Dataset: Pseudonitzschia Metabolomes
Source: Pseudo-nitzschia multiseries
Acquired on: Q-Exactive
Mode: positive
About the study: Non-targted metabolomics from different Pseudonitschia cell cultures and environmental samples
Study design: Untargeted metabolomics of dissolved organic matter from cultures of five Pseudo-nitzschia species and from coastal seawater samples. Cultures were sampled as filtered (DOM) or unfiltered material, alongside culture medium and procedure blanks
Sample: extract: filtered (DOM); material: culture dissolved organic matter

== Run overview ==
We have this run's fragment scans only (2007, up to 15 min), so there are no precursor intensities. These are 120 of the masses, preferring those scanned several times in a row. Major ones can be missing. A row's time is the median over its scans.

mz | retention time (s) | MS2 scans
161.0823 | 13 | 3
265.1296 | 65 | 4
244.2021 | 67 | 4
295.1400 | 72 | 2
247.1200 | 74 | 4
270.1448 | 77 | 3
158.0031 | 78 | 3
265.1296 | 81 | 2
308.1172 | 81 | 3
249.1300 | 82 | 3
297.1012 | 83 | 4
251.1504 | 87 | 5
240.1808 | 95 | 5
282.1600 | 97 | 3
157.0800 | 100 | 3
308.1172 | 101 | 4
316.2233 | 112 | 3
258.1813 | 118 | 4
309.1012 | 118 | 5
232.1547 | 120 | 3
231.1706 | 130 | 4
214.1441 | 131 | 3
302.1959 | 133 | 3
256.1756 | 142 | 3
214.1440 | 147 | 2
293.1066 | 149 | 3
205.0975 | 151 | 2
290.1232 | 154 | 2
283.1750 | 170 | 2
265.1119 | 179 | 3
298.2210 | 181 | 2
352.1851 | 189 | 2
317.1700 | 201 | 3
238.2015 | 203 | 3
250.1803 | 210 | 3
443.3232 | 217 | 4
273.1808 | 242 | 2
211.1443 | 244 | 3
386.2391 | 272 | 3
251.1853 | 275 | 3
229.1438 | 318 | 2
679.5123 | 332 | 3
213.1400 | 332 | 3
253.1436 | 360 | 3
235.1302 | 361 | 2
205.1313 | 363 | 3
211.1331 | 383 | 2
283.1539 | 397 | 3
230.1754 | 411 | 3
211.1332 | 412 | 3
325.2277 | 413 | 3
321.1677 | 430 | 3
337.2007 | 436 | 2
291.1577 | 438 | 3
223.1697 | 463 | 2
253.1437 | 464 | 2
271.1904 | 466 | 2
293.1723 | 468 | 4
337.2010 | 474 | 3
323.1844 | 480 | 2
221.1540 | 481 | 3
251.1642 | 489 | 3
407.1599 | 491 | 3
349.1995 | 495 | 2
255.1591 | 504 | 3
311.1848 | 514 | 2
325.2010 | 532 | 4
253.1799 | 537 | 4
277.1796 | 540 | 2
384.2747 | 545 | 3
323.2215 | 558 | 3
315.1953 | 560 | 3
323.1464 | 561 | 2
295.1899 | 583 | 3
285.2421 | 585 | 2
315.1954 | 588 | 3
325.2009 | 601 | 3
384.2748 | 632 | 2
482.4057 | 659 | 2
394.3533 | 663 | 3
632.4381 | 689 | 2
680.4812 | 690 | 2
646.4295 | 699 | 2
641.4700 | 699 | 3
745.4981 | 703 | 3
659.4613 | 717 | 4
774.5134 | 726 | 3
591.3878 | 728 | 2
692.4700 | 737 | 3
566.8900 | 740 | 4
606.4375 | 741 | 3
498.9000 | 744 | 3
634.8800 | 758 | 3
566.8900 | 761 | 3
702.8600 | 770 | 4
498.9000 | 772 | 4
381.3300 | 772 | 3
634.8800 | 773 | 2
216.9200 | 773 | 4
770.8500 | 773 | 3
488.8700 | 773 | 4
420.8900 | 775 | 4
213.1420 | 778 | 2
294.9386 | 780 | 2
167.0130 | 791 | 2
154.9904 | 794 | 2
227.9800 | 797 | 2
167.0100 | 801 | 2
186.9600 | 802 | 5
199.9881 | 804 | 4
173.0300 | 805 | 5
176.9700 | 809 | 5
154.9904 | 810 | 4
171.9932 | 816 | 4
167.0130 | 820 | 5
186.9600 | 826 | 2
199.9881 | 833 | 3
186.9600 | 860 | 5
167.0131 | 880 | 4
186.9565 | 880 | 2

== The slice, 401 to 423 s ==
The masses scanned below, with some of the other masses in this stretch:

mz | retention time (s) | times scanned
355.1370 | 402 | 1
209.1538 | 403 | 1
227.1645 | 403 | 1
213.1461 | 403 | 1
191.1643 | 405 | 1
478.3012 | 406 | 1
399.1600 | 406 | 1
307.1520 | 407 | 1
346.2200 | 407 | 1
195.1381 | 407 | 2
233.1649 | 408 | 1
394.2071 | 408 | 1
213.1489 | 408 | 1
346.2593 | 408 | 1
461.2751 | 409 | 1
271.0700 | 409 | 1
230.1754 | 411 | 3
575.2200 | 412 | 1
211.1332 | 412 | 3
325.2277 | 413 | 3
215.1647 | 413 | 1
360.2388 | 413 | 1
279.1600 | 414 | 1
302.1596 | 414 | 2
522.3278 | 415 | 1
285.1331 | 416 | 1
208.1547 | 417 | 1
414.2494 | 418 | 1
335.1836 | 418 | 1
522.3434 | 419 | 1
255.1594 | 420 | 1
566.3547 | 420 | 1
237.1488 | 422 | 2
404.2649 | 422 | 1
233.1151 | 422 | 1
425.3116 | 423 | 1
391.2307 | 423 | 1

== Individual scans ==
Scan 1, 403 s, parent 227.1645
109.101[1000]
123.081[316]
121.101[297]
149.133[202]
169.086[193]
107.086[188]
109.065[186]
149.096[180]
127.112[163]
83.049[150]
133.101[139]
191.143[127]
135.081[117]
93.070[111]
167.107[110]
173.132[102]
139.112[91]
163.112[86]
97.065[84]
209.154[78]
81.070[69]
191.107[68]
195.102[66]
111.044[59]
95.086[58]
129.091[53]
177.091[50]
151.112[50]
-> C13H23O3+; most likely C13H22O3 as [M+H]+. No structure assigned. Confidence 0.89.
Peaks:
81.070: C6H9+
83.049: C5H7O+
93.070: C7H9+
95.086: C7H11+
97.065: C6H9O+
107.086: C8H11+
109.065: C7H9O+
109.101: C8H13+
111.044: C6H7O2+
121.101: C9H13+
123.081: C8H11O+
127.112: C8H15O+
129.091: C7H13O2+ (C6H10O lost)
133.101: C10H13+
139.112: C9H15O+ (C4H8O2 lost)
149.096: C10H13O+
149.133: C11H17+ (C2H6O3 lost)
151.112: C10H15O+ (C3H8O2 lost)
163.112: C11H15O+
167.107: C10H15O2+ (C3H8O lost)
169.086: C9H13O3+ (C4H10 lost)
173.132: C13H17+ (3 H2O lost)
191.143: C13H19O+ (2 H2O lost)
209.154: C13H21O2+ (H2O lost)

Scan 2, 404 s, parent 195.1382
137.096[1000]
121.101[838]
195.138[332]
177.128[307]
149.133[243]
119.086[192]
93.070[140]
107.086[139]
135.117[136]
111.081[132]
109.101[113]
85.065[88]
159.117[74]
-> Ion formula C12H19O2+; adduct and structure open. Confidence 1.00.
Peaks:
85.065: C5H9O+
93.070: C7H9+
107.086: C8H11+ (C4H8O2 lost)
109.101: C8H13+ (C4H6O2 lost)
111.081: C7H11O+ (C5H8O lost)
119.086: C9H11+ (C3H8O2 lost)
121.101: C9H13+ (C3H6O2 lost)
135.117: C10H15+ (C2H4O2 lost)
137.096: C9H13O+ (C3H6O lost)
149.133: C11H17+ (CH2O2 lost)
159.117: C12H15+ (2 H2O lost)
177.128: C12H17O+ (H2O lost)
195.138: precursor

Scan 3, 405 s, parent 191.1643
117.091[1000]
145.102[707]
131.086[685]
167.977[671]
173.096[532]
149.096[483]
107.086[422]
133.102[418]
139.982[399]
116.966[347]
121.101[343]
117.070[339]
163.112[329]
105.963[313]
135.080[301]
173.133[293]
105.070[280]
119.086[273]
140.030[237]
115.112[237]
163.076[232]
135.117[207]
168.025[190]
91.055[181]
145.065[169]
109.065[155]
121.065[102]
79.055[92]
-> C10H23O3+; most likely C10H22O3 as [M+H]+. No structure assigned. Much of the strong signal is not assigned to this ion.

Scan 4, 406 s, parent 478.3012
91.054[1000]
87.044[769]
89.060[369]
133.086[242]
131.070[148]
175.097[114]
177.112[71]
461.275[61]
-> Tentatively OCCOCCOCCOCCOCCOCCOCCOCCOCc1ccccc1 (C23H40O9, [M+NH4]+). Confidence 0.63. Likely class: Benzene and substituted derivatives.
Peaks:
87.044: C4H7O2+
89.060: C4H9O2+
91.054: C7H7+
131.070: C6H11O3+
133.086: C6H13O3+
175.097: C8H15O4+
177.112: C8H17O4+
461.275: C23H41O9+ (NH3 lost)
Structure candidates for C23H40O9 [M+NH4]+, most likely first:
OCCOCCOCCOCCOCCOCCOCCOCCOCc1ccccc1: 0.63
OCCOCCOCCOCCOCCOCCOCCOCC(O)Cc1ccccc1: 0.03
not listed: 0.34

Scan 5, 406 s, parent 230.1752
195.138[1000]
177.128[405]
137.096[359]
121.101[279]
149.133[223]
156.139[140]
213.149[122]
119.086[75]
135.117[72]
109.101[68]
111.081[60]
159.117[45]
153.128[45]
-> Ion formula C12H24NO3+; adduct and structure open. Confidence 1.00. Likely class: Lactones.
Peaks:
109.101: C8H13+
111.081: C7H11O+
119.086: C9H11+
121.101: C9H13+
135.117: C10H15+
137.096: C9H13O+
149.133: C11H17+
153.128: C10H17O+ (C2H7NO2 lost)
156.139: C9H18NO+ (C3H6O2 lost)
159.117: C12H15+
177.128: C12H17O+ (2 H2O + NH3 lost)
195.138: C12H19O2+ (H2O + NH3 lost)
213.149: C12H21O3+ (NH3 lost)

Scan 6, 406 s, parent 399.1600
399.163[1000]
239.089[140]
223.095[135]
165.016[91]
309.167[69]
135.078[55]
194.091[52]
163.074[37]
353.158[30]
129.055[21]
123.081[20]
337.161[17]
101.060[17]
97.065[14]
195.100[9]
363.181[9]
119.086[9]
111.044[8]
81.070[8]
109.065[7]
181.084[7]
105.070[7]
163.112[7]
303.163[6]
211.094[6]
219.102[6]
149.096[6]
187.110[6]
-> Low-mass fragments fit 129.055 C6H9O3+, 123.081 C8H11O+, 119.086 C9H11+, 111.044 C6H7O2+, 109.065 C7H9O+, 101.060 C5H9O2+, 97.065 C6H9O+, 81.070 C6H9+.

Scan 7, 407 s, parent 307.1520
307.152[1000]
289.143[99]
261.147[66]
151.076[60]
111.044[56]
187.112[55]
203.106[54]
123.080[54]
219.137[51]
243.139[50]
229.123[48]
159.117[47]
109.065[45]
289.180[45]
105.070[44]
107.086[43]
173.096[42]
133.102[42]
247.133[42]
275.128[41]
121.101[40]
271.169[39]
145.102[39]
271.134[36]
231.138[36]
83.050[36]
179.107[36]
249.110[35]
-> C15H24NaO5+; most likely C15H24O5 as [M+Na]+. No structure assigned. This scan alone may not settle the call. Confidence 0.92.
Peaks:
83.050: C5H7O+
105.070: C8H9+
107.086: C8H11+
109.065: C7H9O+
111.044: C6H7O2+
121.101: C9H13+
123.080: C8H11O+
133.102: C10H13+
145.102: C11H13+
151.076: C9H11O2+
159.117: C12H15+
173.096: C12H13O+
179.107: C11H15O2+
187.112: C13H15O+
203.106: C13H15O2+
219.137: C12H20NaO2+ (C3H4O3 lost)
229.123: C15H17O2+
231.138: C15H19O2+
247.133: C15H19O3+
249.110: C12H18NaO4+ (C3H6O lost)
261.147: C14H22NaO3+ (CH2O2 lost)
307.152: precursor

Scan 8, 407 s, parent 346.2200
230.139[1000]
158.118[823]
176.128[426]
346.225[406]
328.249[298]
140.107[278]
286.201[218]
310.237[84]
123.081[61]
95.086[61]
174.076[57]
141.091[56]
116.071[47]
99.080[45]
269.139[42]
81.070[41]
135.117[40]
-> Low-mass fragments fit 141.091 C8H13O2+, 140.107 C8H14NO+, 123.081 C8H11O+, 95.086 C7H11+.

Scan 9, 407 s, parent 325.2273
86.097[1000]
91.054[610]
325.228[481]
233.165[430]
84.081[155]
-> [M]+ of Denatonium (C21H29N2O); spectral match. CC[N+](CC)(CC(=O)Nc1c(C)cccc1C)Cc1ccccc1. Belongs to Organic acids and derivatives > Carboxylic acids and derivatives.
Peaks:
84.081: C5H10N+
86.097: C5H12N+
91.054: C7H7+ benzyl/tropylium
233.165: C14H21N2O+ (C7H8 lost)
325.228: precursor

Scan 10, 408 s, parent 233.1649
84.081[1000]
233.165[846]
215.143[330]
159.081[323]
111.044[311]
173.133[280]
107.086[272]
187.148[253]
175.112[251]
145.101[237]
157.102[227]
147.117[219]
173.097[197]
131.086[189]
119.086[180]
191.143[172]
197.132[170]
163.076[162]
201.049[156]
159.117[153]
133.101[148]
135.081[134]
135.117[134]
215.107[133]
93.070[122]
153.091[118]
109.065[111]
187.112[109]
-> Best ion formula, uncertain: C14H21N2O+. This spectrum alone may not be enough to confirm it. Confidence 0.84.
Peaks:
84.081: C5H10N+
93.070: C7H9+
107.086: C8H11+
109.065: C7H9O+
119.086: C9H11+
131.086: C10H11+
133.101: C10H13+
135.081: C9H11O+ (C5H10N2 lost)
135.117: C10H15+ (C4H6N2O lost)
145.101: C11H13+ (C3H8N2O lost)
147.117: C11H15+ (C3H6N2O lost)
157.102: C12H13+ (C2H8N2O lost)
159.081: C11H11O+ (C3H10N2 lost)
159.117: C12H15+ (C2H6N2O lost)
173.097: C12H13O+ (C2H8N2 lost)
173.133: C13H17+ (CH4N2O lost)
175.112: C12H15O+ (C2H6N2 lost)
187.112: C13H15O+ (CH6N2 lost)
191.143: C13H19O+ (CH2N2 lost)
233.165: precursor
Structure candidates for C14H20N2O [M+H]+, most likely first:
Cc1cccc(C)c1NC(=O)CN(C)C1CC1 (in silico): 0.11
not listed: 0.89

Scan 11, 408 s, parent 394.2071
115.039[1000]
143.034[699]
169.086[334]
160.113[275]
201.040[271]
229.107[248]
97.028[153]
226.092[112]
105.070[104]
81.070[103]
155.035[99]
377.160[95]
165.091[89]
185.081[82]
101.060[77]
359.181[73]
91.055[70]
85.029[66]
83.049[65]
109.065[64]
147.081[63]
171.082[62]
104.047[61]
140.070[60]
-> Best ion formula, uncertain: C17H32NO9+. This ion alone may not settle the call. Confidence 0.76.
Peaks:
81.070: C6H9+
83.049: C5H7O+
85.029: C4H5O2+
91.055: C7H7+
97.028: C5H5O2+
101.060: C5H9O2+
105.070: C8H9+
109.065: C7H9O+
115.039: C5H7O3+
140.070: C7H10NO2+
143.034: C6H7O4+
147.081: C10H11O+
160.113: C11H14N+
165.091: C10H13O2+
169.086: C9H13O3+
171.082: C12H11O+
185.081: C9H13O4+
201.040: C8H9O6+
226.092: C7H16NO7+
229.107: C11H17O5+

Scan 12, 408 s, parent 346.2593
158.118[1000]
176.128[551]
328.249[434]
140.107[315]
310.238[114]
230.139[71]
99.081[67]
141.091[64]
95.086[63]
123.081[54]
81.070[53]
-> C18H36NO5+; most likely C18H35NO5 as [M+H]+. No structure assigned. Confidence 0.99.
Peaks:
81.070: C6H9+
95.086: C7H11+
99.081: C6H11O+
123.081: C8H11O+
140.107: C8H14NO+
141.091: C8H13O2+
158.118: C8H16NO2+
176.128: C8H18NO3+
230.139: C11H20NO4+
310.238: C18H32NO3+ (2 H2O lost)
328.249: C18H34NO4+ (H2O lost)

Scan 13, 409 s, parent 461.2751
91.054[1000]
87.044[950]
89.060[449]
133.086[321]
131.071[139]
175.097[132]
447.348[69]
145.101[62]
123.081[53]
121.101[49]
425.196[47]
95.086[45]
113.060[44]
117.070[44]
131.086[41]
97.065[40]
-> Comes out with scan 4, and the two masses fit one molecule, C23H40O9, as [M+NH4]+ there and [M+H]+ here. So this ion is probably C23H41O9+.
Peaks:
87.044: C4H7O2+
89.060: C4H9O2+
91.054: C7H7+
95.086: C7H11+
97.065: C6H9O+
113.060: C6H9O2+
117.070: C9H9+
121.101: C9H13+
123.081: C8H11O+
131.071: C6H11O3+
131.086: C10H11+
133.086: C6H13O3+
145.101: C11H13+
175.097: C8H15O4+
Structure candidates for C23H40O9 [M+H]+, most likely first:
OCCOCCOCCOCCOCCOCCOCCOCCOCc1ccccc1: 0.45
OCCOCCOCCOCCOCCOCCOCCOCC(O)Cc1ccccc1: 0.04
not listed: 0.51

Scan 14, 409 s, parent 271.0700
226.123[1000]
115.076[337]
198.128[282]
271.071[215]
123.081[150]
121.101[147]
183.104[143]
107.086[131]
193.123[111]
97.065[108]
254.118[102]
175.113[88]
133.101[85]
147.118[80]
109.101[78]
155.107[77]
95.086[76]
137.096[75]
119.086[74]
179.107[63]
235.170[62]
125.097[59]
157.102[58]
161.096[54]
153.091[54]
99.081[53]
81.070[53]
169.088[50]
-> Low-mass fragments fit 123.081 C8H11O+, 119.086 C9H11+, 115.076 C6H11O2+, 107.086 C8H11+, 97.065 C6H9O+, 81.070 C6H9+.

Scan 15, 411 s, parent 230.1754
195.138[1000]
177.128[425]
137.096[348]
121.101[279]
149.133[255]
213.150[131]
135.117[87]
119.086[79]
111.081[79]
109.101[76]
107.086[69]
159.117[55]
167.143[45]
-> C12H24NO3+; most likely C12H20O3 as [M+NH4]+. No structure assigned. Confidence 0.97. Likely class: Lactones.
Peaks:
107.086: C8H11+
109.101: C8H13+
111.081: C7H11O+
119.086: C9H11+
121.101: C9H13+
135.117: C10H15+
137.096: C9H13O+
149.133: C11H17+
159.117: C12H15+
167.143: C11H19O+ (CH5NO2 lost)
177.128: C12H17O+ (2 H2O + NH3 lost)
195.138: C12H19O2+ (H2O + NH3 lost)
213.150: C12H21O3+ (NH3 lost)

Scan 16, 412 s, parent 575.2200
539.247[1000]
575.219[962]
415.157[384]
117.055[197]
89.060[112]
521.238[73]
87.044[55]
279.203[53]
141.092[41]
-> Low-mass fragments fit 117.055 C5H9O3+, 89.060 C4H9O2+, 87.044 C4H7O2+.

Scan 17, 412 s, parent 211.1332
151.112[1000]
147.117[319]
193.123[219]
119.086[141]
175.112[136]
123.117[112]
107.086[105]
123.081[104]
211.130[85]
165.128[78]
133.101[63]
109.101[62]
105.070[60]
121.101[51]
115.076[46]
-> C12H19O3+; most likely C12H18O3 as [M+H]+. No structure assigned. Confidence 0.86.
Peaks:
105.070: C8H9+
107.086: C8H11+
109.101: C8H13+
115.076: C6H11O2+ (C6H8O lost)
119.086: C9H11+ (C3H8O3 lost)
121.101: C9H13+ (C3H6O3 lost)
123.081: C8H11O+ (C4H8O2 lost)
123.117: C9H15+ (C3H4O3 lost)
133.101: C10H13+ (C2H6O3 lost)
147.117: C11H15+ (CH2O2 + H2O lost)
151.112: C10H15O+ (C2H4O2 lost)
165.128: C11H17O+ (CH2O2 lost)
175.112: C12H15O+ (2 H2O lost)
193.123: C12H17O2+ (H2O lost)

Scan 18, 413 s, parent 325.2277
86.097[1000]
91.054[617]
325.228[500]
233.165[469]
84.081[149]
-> Denatonium, C21H29N2O, [M]+, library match (level 2). SMILES c1ccc(C[N+](CC)(CC)CC(=O)Nc2c(C)cccc2C)cc1 Regioisomers cannot be ruled out by MS2.
Peaks:
84.081: C5H10N+
86.097: C5H12N+
91.054: C7H7+ benzyl/tropylium
233.165: C14H21N2O+ (C7H8 lost)
325.228: precursor

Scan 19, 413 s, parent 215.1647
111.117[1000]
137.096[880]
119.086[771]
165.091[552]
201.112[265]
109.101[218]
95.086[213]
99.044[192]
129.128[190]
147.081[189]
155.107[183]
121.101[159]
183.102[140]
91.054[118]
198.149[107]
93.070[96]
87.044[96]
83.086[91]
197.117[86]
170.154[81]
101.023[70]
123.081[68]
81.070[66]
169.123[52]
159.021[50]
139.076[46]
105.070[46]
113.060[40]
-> C12H23O3+; most likely C12H22O3 as [M+H]+. No structure assigned. Confidence 0.83.
Peaks:
81.070: C6H9+
83.086: C6H11+
87.044: C4H7O2+
91.054: C7H7+
93.070: C7H9+
95.086: C7H11+
99.044: C5H7O2+
101.023: C4H5O3+
105.070: C8H9+
109.101: C8H13+
111.117: C8H15+
113.060: C6H9O2+
119.086: C9H11+
121.101: C9H13+
129.128: C8H17O+ (C4H6O2 lost)
137.096: C9H13O+
155.107: C9H15O2+ (C3H8O lost)
169.123: C10H17O2+ (C2H6O lost)

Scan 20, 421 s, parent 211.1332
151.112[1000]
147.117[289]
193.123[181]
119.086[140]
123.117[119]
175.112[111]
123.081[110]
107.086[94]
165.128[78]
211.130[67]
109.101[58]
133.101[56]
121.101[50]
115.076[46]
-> C12H19O3+; most likely C12H18O3 as [M+H]+. No structure assigned. Confidence 0.90.
Peaks:
107.086: C8H11+
109.101: C8H13+
115.076: C6H11O2+ (C6H8O lost)
119.086: C9H11+ (C3H8O3 lost)
121.101: C9H13+ (C3H6O3 lost)
123.081: C8H11O+ (C4H8O2 lost)
123.117: C9H15+ (C3H4O3 lost)
133.101: C10H13+ (C2H6O3 lost)
147.117: C11H15+ (CH2O2 + H2O lost)
151.112: C10H15O+ (C2H4O2 lost)
165.128: C11H17O+ (CH2O2 lost)
175.112: C12H15O+ (2 H2O lost)
193.123: C12H17O2+ (H2O lost)
Structure candidates for C12H18O3 [M+H]+, most likely first:
Jasmonic acid, CCC=CCC1C(=O)CCC1CC(=O)O: 0.18
CCCc1oc(CCC(=O)O)c(C)c1C (in silico): 0.09
not listed: 0.73

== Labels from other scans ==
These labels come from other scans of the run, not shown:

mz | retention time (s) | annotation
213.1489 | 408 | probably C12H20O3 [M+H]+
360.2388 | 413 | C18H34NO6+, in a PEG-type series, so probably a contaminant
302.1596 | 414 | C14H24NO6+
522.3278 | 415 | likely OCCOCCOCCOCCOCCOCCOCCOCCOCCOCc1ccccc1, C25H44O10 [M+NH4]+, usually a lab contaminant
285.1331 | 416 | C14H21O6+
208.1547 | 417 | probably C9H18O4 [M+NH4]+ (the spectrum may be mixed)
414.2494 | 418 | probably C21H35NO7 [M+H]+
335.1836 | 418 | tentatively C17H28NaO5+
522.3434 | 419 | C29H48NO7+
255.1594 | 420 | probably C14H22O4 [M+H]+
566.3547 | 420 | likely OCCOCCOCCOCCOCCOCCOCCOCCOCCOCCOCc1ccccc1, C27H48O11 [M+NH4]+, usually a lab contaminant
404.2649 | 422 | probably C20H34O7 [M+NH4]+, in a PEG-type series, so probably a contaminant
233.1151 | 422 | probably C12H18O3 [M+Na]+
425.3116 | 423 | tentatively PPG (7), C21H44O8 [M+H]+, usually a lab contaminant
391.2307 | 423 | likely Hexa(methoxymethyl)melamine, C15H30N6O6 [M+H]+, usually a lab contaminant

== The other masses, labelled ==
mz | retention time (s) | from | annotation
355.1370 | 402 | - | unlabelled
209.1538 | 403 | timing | probably [M+H-H2O]+ of the molecule that gives 227.1645 (C13H22O3)
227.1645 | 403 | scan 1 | probably C13H22O3 [M+H]+
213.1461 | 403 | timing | probably [M+Na]+ of the molecule that gives 191.1643 (C10H22O3)
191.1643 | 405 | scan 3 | probably C10H22O3 [M+H]+ (the spectrum may be mixed)
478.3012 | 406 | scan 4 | tentatively OCCOCCOCCOCCOCCOCCOCCOCCOCc1ccccc1, C23H40O9 [M+NH4]+, usually a lab contaminant
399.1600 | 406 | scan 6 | unlabelled
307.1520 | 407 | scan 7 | probably C15H24O5 [M+Na]+
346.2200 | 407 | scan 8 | unlabelled
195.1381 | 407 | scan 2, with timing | probably [M+H-H2O]+ of the molecule that gives 213.1489 (C12H20O3)
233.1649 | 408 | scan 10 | tentatively C14H21N2O+
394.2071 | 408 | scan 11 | tentatively C17H32NO9+
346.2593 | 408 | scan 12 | probably C18H35NO5 [M+H]+
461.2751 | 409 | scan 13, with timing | probably [M+H]+ of the molecule that gives 478.3012 (tentatively OCCOCCOCCOCCOCCOCCOCCOCCOCc1ccccc1), usually a lab contaminant
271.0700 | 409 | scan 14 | unlabelled
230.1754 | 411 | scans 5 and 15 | probably C12H20O3 [M+NH4]+
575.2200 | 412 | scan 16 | unlabelled
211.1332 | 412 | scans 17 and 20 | probably C12H18O3 [M+H]+
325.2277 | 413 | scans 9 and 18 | putatively Denatonium, C21H29N2O [M]+, usually a lab contaminant
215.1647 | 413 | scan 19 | probably C12H22O3 [M+H]+
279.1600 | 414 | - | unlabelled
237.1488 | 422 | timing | probably [M+H-H2O]+ of the molecule that gives 255.1594 (C14H22O4)

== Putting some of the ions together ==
- At 403 s, 2 masses probably come from one molecule, C13H22O3: 227.1645 [M+H]+ and 209.1538 [M+H-H2O]+.
- At 405 s, 2 masses probably come from one molecule, C10H22O3: 191.1643 [M+H]+ and 213.1461 [M+Na]+.
- At 406 s, 2 masses probably come from one molecule, tentatively OCCOCCOCCOCCOCCOCCOCCOCCOCc1ccccc1 (C23H40O9), usually a lab contaminant: 478.3012 [M+NH4]+ and 461.2751 [M+H]+.
- At 408 s, 2 masses probably come from one molecule, C12H20O3: 213.1489 [M+H]+ and 195.1381 [M+H-H2O]+.
- At 420 s, 2 masses probably come from one molecule, C14H22O4: 255.1594 [M+H]+ and 237.1488 [M+H-H2O]+.